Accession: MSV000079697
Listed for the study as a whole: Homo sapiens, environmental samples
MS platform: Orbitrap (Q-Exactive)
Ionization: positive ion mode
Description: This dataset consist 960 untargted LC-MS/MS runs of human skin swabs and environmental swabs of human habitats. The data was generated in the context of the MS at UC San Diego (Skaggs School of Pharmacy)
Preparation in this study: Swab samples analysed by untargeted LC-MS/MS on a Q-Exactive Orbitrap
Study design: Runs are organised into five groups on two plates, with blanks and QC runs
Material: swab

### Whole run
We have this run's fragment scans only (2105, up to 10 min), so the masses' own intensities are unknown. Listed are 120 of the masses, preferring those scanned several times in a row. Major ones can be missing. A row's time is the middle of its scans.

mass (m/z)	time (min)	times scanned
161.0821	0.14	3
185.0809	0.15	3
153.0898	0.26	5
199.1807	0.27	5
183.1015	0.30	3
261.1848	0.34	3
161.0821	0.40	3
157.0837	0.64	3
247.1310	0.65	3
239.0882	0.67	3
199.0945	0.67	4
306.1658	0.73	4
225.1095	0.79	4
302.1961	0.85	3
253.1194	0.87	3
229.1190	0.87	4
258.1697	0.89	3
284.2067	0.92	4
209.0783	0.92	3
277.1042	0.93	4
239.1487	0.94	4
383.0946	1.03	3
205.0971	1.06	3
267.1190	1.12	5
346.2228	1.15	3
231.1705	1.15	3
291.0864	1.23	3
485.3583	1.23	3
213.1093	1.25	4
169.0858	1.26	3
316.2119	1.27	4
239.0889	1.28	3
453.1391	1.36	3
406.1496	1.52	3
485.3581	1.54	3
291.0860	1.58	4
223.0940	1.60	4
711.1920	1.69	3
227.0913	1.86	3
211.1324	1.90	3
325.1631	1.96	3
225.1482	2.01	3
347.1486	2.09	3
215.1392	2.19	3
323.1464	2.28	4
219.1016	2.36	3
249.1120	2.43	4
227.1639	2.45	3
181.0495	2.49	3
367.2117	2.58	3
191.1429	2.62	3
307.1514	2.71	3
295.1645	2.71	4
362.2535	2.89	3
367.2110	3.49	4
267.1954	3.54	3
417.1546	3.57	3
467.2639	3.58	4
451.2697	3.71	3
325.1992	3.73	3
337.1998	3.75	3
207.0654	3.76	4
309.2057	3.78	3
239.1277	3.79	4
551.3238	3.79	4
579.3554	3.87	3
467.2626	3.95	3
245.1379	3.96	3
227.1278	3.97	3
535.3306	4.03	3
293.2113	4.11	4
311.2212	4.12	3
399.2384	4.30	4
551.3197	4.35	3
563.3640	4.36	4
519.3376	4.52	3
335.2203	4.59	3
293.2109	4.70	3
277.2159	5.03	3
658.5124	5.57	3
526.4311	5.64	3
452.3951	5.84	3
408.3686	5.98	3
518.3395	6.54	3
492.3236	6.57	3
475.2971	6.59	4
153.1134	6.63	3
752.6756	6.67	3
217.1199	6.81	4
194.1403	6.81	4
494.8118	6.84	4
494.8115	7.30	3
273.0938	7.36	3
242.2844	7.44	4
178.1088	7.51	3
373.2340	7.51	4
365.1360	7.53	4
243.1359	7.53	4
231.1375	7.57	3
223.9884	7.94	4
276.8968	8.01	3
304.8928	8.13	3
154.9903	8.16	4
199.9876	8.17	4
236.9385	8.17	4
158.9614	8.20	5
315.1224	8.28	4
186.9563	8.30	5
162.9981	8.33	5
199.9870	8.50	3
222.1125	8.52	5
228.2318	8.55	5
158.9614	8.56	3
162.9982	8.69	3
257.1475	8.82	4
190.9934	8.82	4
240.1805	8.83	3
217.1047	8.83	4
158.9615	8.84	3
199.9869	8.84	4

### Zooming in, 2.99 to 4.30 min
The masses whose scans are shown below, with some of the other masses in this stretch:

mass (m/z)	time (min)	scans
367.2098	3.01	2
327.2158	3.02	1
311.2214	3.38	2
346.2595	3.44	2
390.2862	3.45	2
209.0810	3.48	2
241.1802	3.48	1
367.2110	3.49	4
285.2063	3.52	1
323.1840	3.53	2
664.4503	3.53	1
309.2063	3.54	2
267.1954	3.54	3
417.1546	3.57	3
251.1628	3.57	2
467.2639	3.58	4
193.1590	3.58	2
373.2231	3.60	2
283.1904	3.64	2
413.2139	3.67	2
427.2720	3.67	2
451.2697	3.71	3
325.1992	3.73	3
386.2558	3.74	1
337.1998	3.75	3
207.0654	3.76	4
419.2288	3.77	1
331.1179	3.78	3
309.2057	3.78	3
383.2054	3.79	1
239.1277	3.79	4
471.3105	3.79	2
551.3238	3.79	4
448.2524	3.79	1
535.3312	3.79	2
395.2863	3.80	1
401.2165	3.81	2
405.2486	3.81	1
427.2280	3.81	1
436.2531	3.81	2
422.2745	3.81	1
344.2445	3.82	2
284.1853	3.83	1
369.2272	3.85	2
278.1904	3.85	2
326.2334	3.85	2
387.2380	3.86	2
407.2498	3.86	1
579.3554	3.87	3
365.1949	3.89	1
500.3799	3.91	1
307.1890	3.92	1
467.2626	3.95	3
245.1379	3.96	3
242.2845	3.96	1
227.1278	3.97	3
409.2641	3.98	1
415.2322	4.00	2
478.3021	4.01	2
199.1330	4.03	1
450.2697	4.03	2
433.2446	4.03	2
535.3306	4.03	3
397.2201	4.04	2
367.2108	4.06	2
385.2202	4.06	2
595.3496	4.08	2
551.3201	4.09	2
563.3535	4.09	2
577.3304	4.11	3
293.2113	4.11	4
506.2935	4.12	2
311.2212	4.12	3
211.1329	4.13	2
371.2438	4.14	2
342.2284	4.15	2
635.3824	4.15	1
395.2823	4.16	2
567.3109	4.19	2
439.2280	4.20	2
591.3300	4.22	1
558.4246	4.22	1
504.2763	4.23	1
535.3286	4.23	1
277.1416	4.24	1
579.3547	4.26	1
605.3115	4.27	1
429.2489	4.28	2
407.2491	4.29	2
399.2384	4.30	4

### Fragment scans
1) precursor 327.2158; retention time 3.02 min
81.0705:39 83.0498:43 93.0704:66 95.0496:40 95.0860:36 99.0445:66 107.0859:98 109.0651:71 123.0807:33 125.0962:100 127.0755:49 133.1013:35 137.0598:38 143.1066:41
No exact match. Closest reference: Sterebin A, CC(=O)C=CC1C(C)(O)C(O)C(O)C2C(C)(C)CCCC21C ([M+H]+ 311.2217), shifted by +15.9949 (+O). That gives C18H30O5 ([M+H]+). The formula is firmer than the structure.
Annotated peaks:
- 81.0705 = C6H9+
- 83.0498 = C5H7O+
- 93.0704 = C7H9+
- 95.0496 = C6H7O+
- 95.0860 = C7H11+
- 99.0445 = C5H7O2+
- 107.0859 = C8H11+
- 109.0651 = C7H9O+
- 127.0755 = C7H11O2+
- 133.1013 = C10H13+
- 137.0598 = C8H9O2+

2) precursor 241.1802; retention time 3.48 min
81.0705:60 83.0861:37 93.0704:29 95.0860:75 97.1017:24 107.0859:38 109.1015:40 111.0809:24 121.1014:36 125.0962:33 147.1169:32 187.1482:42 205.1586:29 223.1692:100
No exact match. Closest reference: FA 18:2;O ([M+H]+ 297.2424), shifted by -56.0626 (-C4H8). That gives C14H24O3 ([M+H]+). Treat the relationship as a lead only.
Annotated peaks:
- 81.0705 = C6H9+
- 83.0861 = C6H11+
- 93.0704 = C7H9+
- 95.0860 = C7H11+
- 97.1017 = C7H13+
- 107.0859 = C8H11+
- 109.1015 = C8H13+
- 111.0809 = C7H11O+
- 121.1014 = C9H13+
- 147.1169 = C11H15+
- 187.1482 = C14H19+
- 205.1586 = C14H21O+
- 223.1692 = C14H23O2+

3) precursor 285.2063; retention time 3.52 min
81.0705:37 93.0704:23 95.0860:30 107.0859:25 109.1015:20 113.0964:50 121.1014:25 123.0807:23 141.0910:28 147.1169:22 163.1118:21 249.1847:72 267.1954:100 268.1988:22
C16H29O4+; most likely C16H28O4 as [M+H]+. No structure assigned.
Annotated peaks:
- 81.0705 = C6H9+
- 93.0704 = C7H9+
- 95.0860 = C7H11+
- 107.0859 = C8H11+
- 109.1015 = C8H13+
- 113.0964 = C7H13O+
- 121.1014 = C9H13+
- 141.0910 = C8H13O2+
- 147.1169 = C11H15+
- 249.1847 = C16H25O2+
- 267.1954 = C16H27O3+

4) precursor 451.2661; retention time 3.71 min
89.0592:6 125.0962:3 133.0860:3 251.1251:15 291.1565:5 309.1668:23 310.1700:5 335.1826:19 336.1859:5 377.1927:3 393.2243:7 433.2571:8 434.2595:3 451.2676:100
Candidate ion formulas, none certain: C23H40NaO7+ 0.77. Top candidate: [M+Na]+ of C23H40O7. Assuming C23H40NaO7+: assigned product ions: 433.2571 C23H38NaO6+, 393.2243 C20H34NaO6+, 377.1927 C19H30NaO6+, 335.1826 C17H28NaO5+, 309.1668 C15H26NaO5+, 291.1565 C15H24NaO4+, 251.1251 C12H20NaO4+, 133.0860 C6H13O3+, 89.0592 C4H9O2+. Mass differences fit H2O to 433.2571.

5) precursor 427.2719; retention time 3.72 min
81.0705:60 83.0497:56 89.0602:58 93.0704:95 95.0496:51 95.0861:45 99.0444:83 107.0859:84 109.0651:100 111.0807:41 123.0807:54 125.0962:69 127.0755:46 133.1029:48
Low-mass fragments fit 127.0755 C7H11O2+, 111.0807 C7H11O+, 109.0651 C7H9O+, 107.0859 C8H11+, 99.0444 C5H7O2+, 95.0861 C7H11+, 95.0496 C6H7O+, 93.0704 C7H9+, 89.0602 C4H9O2+, 83.0497 C5H7O+, 81.0705 C6H9+.

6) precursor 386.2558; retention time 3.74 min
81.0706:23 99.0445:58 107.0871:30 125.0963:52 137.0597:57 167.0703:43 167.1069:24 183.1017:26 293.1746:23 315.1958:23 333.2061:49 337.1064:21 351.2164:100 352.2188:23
Low-mass fragments fit 99.0445 C5H7O2+, 81.0706 C6H9+.

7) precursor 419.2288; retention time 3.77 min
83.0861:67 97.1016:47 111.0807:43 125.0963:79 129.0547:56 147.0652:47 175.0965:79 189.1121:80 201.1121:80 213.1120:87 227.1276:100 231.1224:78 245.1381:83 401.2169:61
Reads as magnesium adduct ion (MgC17H36N4O4Cl+).

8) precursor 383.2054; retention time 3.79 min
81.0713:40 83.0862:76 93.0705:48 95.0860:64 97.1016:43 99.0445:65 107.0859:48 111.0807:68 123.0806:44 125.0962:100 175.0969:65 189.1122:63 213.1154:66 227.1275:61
Candidate ion formulas, none certain: C20H31O7+ 0.24. Low-mass fragments fit 111.0807 C7H11O+, 107.0859 C8H11+, 99.0445 C5H7O2+, 97.1016 C7H13+, 95.0860 C7H11+, 93.0705 C7H9+, 83.0862 C6H11+.

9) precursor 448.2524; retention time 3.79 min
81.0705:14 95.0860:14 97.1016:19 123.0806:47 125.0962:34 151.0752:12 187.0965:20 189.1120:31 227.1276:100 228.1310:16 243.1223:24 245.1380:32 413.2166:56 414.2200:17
Best ion formula, uncertain: C21H38NO9+.
Annotated peaks:
- 81.0705 = C6H9+
- 95.0860 = C7H11+
- 97.1016 = C7H13+
- 151.0752 = C9H11O2+
- 187.0965 = C9H15O4+
- 189.1120 = C9H17O4+
- 227.1276 = C12H19O4+
- 243.1223 = C12H19O5+
- 245.1380 = C12H21O5+
- 413.2166 = C21H33O8+

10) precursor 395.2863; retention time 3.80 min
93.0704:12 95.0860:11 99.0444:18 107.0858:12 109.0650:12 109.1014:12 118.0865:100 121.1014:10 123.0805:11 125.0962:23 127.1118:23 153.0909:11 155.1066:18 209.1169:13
Low-mass fragments fit 155.1066 C9H15O2+, 127.1118 C8H15O+, 121.1014 C9H13+, 118.0865 C5H12NO2+, 109.1014 C8H13+, 109.0650 C7H9O+, 107.0858 C8H11+, 99.0444 C5H7O2+, 95.0860 C7H11+, 93.0704 C7H9+.

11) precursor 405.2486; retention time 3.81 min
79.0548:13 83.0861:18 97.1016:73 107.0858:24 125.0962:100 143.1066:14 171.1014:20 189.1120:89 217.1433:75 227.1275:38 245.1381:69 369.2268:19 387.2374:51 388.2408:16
Best ion formula, uncertain: C20H37O8+.
Annotated peaks:
- 79.0548 = C6H7+
- 83.0861 = C6H11+
- 97.1016 = C7H13+
- 107.0858 = C8H11+
- 143.1066 = C8H15O2+
- 171.1014 = C9H15O3+
- 189.1120 = C9H17O4+
- 217.1433 = C11H21O4+
- 227.1275 = C12H19O4+
- 245.1381 = C12H21O5+
- 369.2268 = C20H33O6+
- 387.2374 = C20H35O7+

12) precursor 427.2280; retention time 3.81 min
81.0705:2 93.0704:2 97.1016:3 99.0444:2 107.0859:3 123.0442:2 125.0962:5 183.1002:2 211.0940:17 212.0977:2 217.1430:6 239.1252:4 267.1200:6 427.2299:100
Best ion formula, uncertain: C20H36NaO8+.
Annotated peaks:
- 81.0705 = C6H9+
- 93.0704 = C7H9+
- 97.1016 = C7H13+
- 99.0444 = C5H7O2+
- 107.0859 = C8H11+
- 123.0442 = C7H7O2+
- 183.1002 = C8H16NaO3+
- 211.0940 = C9H16NaO4+
- 217.1430 = C11H21O4+
- 239.1252 = C11H20NaO4+
- 267.1200 = C12H20NaO5+
- 427.2299 = C20H36NaO8+ (precursor)

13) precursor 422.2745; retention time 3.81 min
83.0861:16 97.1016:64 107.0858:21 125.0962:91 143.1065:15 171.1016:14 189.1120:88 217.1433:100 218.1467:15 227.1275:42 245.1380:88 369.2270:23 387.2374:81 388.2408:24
Best ion formula, uncertain: C20H40NO8+.
Annotated peaks:
- 83.0861 = C6H11+
- 97.1016 = C7H13+
- 107.0858 = C8H11+
- 143.1065 = C8H15O2+
- 171.1016 = C9H15O3+
- 189.1120 = C9H17O4+
- 217.1433 = C11H21O4+
- 227.1275 = C12H19O4+
- 245.1380 = C12H21O5+
- 369.2270 = C20H33O6+
- 387.2374 = C20H35O7+

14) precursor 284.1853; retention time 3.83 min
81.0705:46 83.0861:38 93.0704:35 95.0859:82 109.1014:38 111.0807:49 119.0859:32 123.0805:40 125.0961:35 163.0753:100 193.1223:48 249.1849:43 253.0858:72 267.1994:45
C15H26NO4+; most likely C15H22O4 as [M+NH4]+. No structure assigned.
Annotated peaks:
- 81.0705 = C6H9+
- 83.0861 = C6H11+
- 93.0704 = C7H9+
- 95.0859 = C7H11+
- 109.1014 = C8H13+
- 111.0807 = C7H11O+
- 119.0859 = C9H11+
- 193.1223 = C12H17O2+

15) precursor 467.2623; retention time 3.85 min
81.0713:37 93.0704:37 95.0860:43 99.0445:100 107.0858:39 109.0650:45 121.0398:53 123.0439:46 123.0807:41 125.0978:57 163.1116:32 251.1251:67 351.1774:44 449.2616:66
Low-mass fragments fit 109.0650 C7H9O+, 107.0858 C8H11+, 99.0445 C5H7O2+, 95.0860 C7H11+, 93.0704 C7H9+.

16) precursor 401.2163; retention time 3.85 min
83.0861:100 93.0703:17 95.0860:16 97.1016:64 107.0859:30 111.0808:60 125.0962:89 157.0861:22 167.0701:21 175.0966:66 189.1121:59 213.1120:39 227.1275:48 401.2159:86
Best ion formula, uncertain: C20H33O8+. Possibly formed in the source.
Annotated peaks:
- 83.0861 = C6H11+
- 93.0703 = C7H9+
- 95.0860 = C7H11+
- 97.1016 = C7H13+
- 107.0859 = C8H11+
- 111.0808 = C7H11O+
- 157.0861 = C8H13O3+
- 167.0701 = C9H11O3+
- 175.0966 = C8H15O4+
- 189.1121 = C9H17O4+
- 213.1120 = C11H17O4+
- 227.1275 = C12H19O4+
- 401.2159 = C20H33O8+ (precursor)

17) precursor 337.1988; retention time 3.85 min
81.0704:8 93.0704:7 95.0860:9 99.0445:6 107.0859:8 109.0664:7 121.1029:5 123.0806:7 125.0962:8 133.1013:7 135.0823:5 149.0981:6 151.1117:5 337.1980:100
Best ion formula, uncertain: C17H30NaO5+. This ion alone may not settle the call.
Annotated peaks:
- 81.0704 = C6H9+
- 93.0704 = C7H9+
- 95.0860 = C7H11+
- 99.0445 = C5H7O2+
- 107.0859 = C8H11+
- 133.1013 = C10H13+
- 151.1117 = C10H15O+
- 337.1980 = C17H30NaO5+ (precursor)

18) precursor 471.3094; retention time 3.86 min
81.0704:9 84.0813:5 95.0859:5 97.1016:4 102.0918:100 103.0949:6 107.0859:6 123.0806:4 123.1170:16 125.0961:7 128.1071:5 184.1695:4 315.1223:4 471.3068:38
Low-mass fragments fit 128.1071 C7H14NO+, 123.1170 C9H15+, 107.0859 C8H11+, 102.0918 C5H12NO+, 81.0704 C6H9+.

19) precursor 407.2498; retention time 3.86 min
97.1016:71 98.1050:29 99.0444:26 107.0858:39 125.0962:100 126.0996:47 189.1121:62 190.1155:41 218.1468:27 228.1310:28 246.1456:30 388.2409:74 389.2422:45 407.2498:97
Low-mass fragments fit 107.0858 C8H11+, 99.0444 C5H7O2+, 97.1016 C7H13+.

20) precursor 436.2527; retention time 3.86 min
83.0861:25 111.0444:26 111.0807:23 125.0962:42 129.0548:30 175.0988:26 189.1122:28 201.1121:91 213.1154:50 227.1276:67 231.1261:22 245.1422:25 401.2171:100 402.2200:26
Best ion formula, uncertain: C20H38NO9+.
Annotated peaks:
- 83.0861 = C6H11+
- 111.0444 = C6H7O2+
- 111.0807 = C7H11O+
- 129.0548 = C6H9O3+
- 175.0988 = C11H13NO+•
- 189.1122 = C9H17O4+
- 201.1121 = C10H17O4+
- 213.1154 = C14H15NO+•
- 227.1276 = C12H19O4+
- 231.1261 = C14H17NO2+•
- 401.2171 = C20H33O8+

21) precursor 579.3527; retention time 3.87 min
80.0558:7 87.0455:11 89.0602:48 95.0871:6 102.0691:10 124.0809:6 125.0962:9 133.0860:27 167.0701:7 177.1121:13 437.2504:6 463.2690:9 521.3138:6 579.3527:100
Best ion formula, uncertain: C32H51O9+. This scan alone may not settle the call.
Annotated peaks:
- 167.0701 = C9H11O3+
- 463.2690 = C26H39O7+
- 521.3138 = C29H45O8+
- 579.3527 = C32H51O9+ (precursor)

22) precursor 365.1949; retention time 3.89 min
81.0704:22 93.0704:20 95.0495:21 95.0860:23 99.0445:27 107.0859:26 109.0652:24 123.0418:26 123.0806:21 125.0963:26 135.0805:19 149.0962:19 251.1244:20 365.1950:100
Best ion formula, uncertain: C20H29O6+.
Annotated peaks:
- 81.0704 = C6H9+
- 93.0704 = C7H9+
- 95.0495 = C6H7O+
- 95.0860 = C7H11+
- 99.0445 = C5H7O2+
- 107.0859 = C8H11+
- 109.0652 = C7H9O+
- 149.0962 = C10H13O+
- 365.1950 = C20H29O6+ (precursor)

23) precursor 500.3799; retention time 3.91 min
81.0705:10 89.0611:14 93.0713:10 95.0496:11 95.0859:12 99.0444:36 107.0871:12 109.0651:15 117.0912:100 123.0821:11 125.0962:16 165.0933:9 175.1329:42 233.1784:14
Tentatively PPG (8), CC(O)COC(C)COC(C)COC(C)COC(C)COC(C)COC(C)COC(C)CO or a related isomer (C24H50O9, [M+NH4]+).
Candidates for C24H50O9 [M+NH4]+, with the chance of each:
- PPG (8), CC(O)COC(C)COC(C)COC(C)COC(C)COC(C)COC(C)COC(C)CO 22%
- CC(O)COC(C)COC(C)COC(C)COCC(C)OCC(C)OCC(C)OCC(C)O 4%
- OCCCOCCCOCCCOCCCOCCCOCCCOCCCOCCCO 3%
- other 71%
Annotated peaks:
- 81.0705 = C6H9+
- 95.0496 = C6H7O+
- 95.0859 = C7H11+
- 99.0444 = C5H7O2+
- 109.0651 = C7H9O+
- 117.0912 = C6H13O2+
- 175.1329 = C9H19O3+
- 233.1784 = C15H23NO+•

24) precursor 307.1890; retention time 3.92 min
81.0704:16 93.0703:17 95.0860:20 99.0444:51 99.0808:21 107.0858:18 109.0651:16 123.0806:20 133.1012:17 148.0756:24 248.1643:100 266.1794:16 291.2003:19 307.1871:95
Low-mass fragments fit 133.1012 C10H13+, 109.0651 C7H9O+, 107.0858 C8H11+, 99.0808 C6H11O+, 99.0444 C5H7O2+, 95.0860 C7H11+, 93.0703 C7H9+, 81.0704 C6H9+.

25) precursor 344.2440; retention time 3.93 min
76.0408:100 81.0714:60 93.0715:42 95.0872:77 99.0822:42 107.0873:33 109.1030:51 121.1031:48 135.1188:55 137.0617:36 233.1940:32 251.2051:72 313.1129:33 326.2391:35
Best ion formula, uncertain: C18H34NO5+. This ion alone may not settle the call. Some main peaks are unassigned, so the spectrum may be mixed.

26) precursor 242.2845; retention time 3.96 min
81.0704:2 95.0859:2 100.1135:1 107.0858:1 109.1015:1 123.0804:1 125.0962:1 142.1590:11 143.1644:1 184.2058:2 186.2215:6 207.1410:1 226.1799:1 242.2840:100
The ion is C16H36N+. Likely class: Organonitrogen compounds.
Annotated peaks:
- 142.1590 = C9H20N+
- 184.2058 = C12H26N+
- 186.2215 = C12H28N+
- 242.2840 = C16H36N+ (precursor)

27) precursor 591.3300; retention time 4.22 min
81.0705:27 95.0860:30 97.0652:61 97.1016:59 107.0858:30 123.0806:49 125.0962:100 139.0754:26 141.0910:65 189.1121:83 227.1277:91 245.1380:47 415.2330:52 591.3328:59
Candidate ion formulas, none certain: C29H52O10P+ 0.11. Low-mass fragments fit 141.0910 C8H13O2+, 107.0858 C8H11+, 97.1016 C7H13+, 97.0652 C6H9O+, 95.0860 C7H11+, 81.0705 C6H9+.

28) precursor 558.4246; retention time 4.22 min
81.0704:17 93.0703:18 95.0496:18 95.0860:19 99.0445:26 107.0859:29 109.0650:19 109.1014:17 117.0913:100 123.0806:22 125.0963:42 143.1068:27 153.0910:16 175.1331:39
Low-mass fragments fit 143.1068 C8H15O2+, 117.0913 C6H13O2+, 109.1014 C8H13+, 109.0650 C7H9O+, 107.0859 C8H11+, 99.0445 C5H7O2+, 95.0860 C7H11+, 95.0496 C6H7O+, 93.0703 C7H9+, 81.0704 C6H9+.

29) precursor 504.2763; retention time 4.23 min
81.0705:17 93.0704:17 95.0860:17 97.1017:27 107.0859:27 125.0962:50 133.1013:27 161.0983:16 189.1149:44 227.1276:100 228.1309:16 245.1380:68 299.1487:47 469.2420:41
Low-mass fragments fit 133.1013 C10H13+, 107.0859 C8H11+, 97.1017 C7H13+, 95.0860 C7H11+, 93.0704 C7H9+, 81.0705 C6H9+.

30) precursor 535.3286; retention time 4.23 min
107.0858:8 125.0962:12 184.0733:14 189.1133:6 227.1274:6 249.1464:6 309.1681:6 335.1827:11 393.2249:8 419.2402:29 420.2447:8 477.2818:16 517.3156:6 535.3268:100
Low-mass fragments fit 107.0858 C8H11+.

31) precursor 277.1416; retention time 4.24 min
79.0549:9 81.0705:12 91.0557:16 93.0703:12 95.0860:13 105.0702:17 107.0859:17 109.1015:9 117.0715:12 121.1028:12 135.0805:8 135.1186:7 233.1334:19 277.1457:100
Low-mass fragments fit 109.1015 C8H13+, 107.0859 C8H11+, 105.0702 C8H9+, 95.0860 C7H11+, 93.0703 C7H9+, 81.0705 C6H9+, 79.0549 C6H7+.

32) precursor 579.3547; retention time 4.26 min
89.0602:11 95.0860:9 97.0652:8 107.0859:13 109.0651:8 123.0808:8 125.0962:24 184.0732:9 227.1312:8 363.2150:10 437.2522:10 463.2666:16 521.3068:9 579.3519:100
Low-mass fragments fit 109.0651 C7H9O+, 107.0859 C8H11+, 97.0652 C6H9O+, 95.0860 C7H11+, 89.0602 C4H9O2+.

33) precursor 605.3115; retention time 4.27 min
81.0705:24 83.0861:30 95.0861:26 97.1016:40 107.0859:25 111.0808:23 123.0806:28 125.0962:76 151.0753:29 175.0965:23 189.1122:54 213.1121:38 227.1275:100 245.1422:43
Candidate ion formulas, none certain: C24H49N2O15+ 0.10. Low-mass fragments fit 111.0808 C7H11O+, 107.0859 C8H11+, 97.1016 C7H13+, 95.0861 C7H11+, 83.0861 C6H11+, 81.0705 C6H9+.

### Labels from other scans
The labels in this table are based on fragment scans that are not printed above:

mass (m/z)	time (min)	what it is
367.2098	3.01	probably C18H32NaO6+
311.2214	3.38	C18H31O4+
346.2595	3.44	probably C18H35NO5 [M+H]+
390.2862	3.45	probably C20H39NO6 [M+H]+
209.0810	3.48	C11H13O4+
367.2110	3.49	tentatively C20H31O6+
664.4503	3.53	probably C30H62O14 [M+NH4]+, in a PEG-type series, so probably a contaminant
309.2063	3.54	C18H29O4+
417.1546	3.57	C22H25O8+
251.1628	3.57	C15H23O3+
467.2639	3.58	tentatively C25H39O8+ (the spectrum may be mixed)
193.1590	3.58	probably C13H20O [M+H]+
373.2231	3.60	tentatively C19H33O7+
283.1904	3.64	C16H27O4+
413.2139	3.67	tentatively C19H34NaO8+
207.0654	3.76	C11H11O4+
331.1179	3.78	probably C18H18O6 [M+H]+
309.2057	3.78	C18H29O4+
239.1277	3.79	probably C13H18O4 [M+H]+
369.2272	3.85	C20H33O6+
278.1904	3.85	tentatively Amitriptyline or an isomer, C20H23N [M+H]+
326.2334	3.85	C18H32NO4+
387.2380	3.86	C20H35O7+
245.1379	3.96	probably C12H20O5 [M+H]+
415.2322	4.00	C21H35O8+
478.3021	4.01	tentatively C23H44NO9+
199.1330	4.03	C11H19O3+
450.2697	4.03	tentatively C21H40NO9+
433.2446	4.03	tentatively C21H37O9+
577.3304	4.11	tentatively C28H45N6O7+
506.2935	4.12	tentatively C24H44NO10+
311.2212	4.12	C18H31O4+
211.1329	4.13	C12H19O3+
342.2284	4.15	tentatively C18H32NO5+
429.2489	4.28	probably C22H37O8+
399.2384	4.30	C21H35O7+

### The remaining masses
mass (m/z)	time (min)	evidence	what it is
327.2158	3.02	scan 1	probably C18H30O5 [M+H]+
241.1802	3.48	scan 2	probably C14H24O3 [M+H]+
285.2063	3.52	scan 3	probably C16H28O4 [M+H]+
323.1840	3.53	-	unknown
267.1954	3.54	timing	probably [M+H-H2O]+ of the molecule that gives 285.2063 (C16H28O4)
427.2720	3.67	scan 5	unknown
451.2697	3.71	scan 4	unknown
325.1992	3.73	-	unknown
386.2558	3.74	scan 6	unknown
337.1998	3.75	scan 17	tentatively C17H30NaO5+
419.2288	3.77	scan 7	probably a magnesium adduct ion
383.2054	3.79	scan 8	unknown
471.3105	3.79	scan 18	unknown
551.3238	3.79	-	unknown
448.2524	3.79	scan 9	tentatively C21H38NO9+
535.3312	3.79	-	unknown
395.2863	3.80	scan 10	unknown
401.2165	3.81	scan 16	tentatively C20H33O8+
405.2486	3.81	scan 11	tentatively C20H37O8+
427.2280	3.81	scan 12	tentatively C20H36NaO8+
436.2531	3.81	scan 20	tentatively C20H38NO9+
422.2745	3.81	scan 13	tentatively C20H40NO8+
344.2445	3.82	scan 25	tentatively C18H34NO5+ (the spectrum may be mixed)
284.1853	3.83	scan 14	probably C15H22O4 [M+NH4]+
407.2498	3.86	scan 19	unknown
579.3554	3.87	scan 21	tentatively C32H51O9+
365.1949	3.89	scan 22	tentatively C20H29O6+
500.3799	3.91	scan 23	tentatively PPG (8) or an isomer, C24H50O9 [M+NH4]+, usually a lab contaminant
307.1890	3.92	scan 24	unknown
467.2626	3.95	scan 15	unknown
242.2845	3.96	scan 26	C16H36N+
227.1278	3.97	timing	probably [M+H-H2O]+ of the molecule that gives 245.1379 (C12H20O5)
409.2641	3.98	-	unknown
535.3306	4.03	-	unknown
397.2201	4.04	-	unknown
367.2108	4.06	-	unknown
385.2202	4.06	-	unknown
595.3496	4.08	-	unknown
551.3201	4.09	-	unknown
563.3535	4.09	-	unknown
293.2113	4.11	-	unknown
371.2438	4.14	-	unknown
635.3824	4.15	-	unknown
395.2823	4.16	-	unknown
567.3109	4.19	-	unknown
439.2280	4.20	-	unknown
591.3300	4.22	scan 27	unknown
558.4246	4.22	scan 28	unknown
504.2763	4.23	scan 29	unknown
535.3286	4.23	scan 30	unknown
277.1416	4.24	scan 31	unknown
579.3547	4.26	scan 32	unknown
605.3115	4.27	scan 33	unknown
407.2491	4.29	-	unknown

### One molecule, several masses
- At 3.52 min, 2 masses probably come from one molecule, C16H28O4: 285.2063 [M+H]+ and 267.1954 [M+H-H2O]+.
- At 3.96 min, 2 masses probably come from one molecule, C12H20O5: 245.1379 [M+H]+ and 227.1278 [M+H-H2O]+.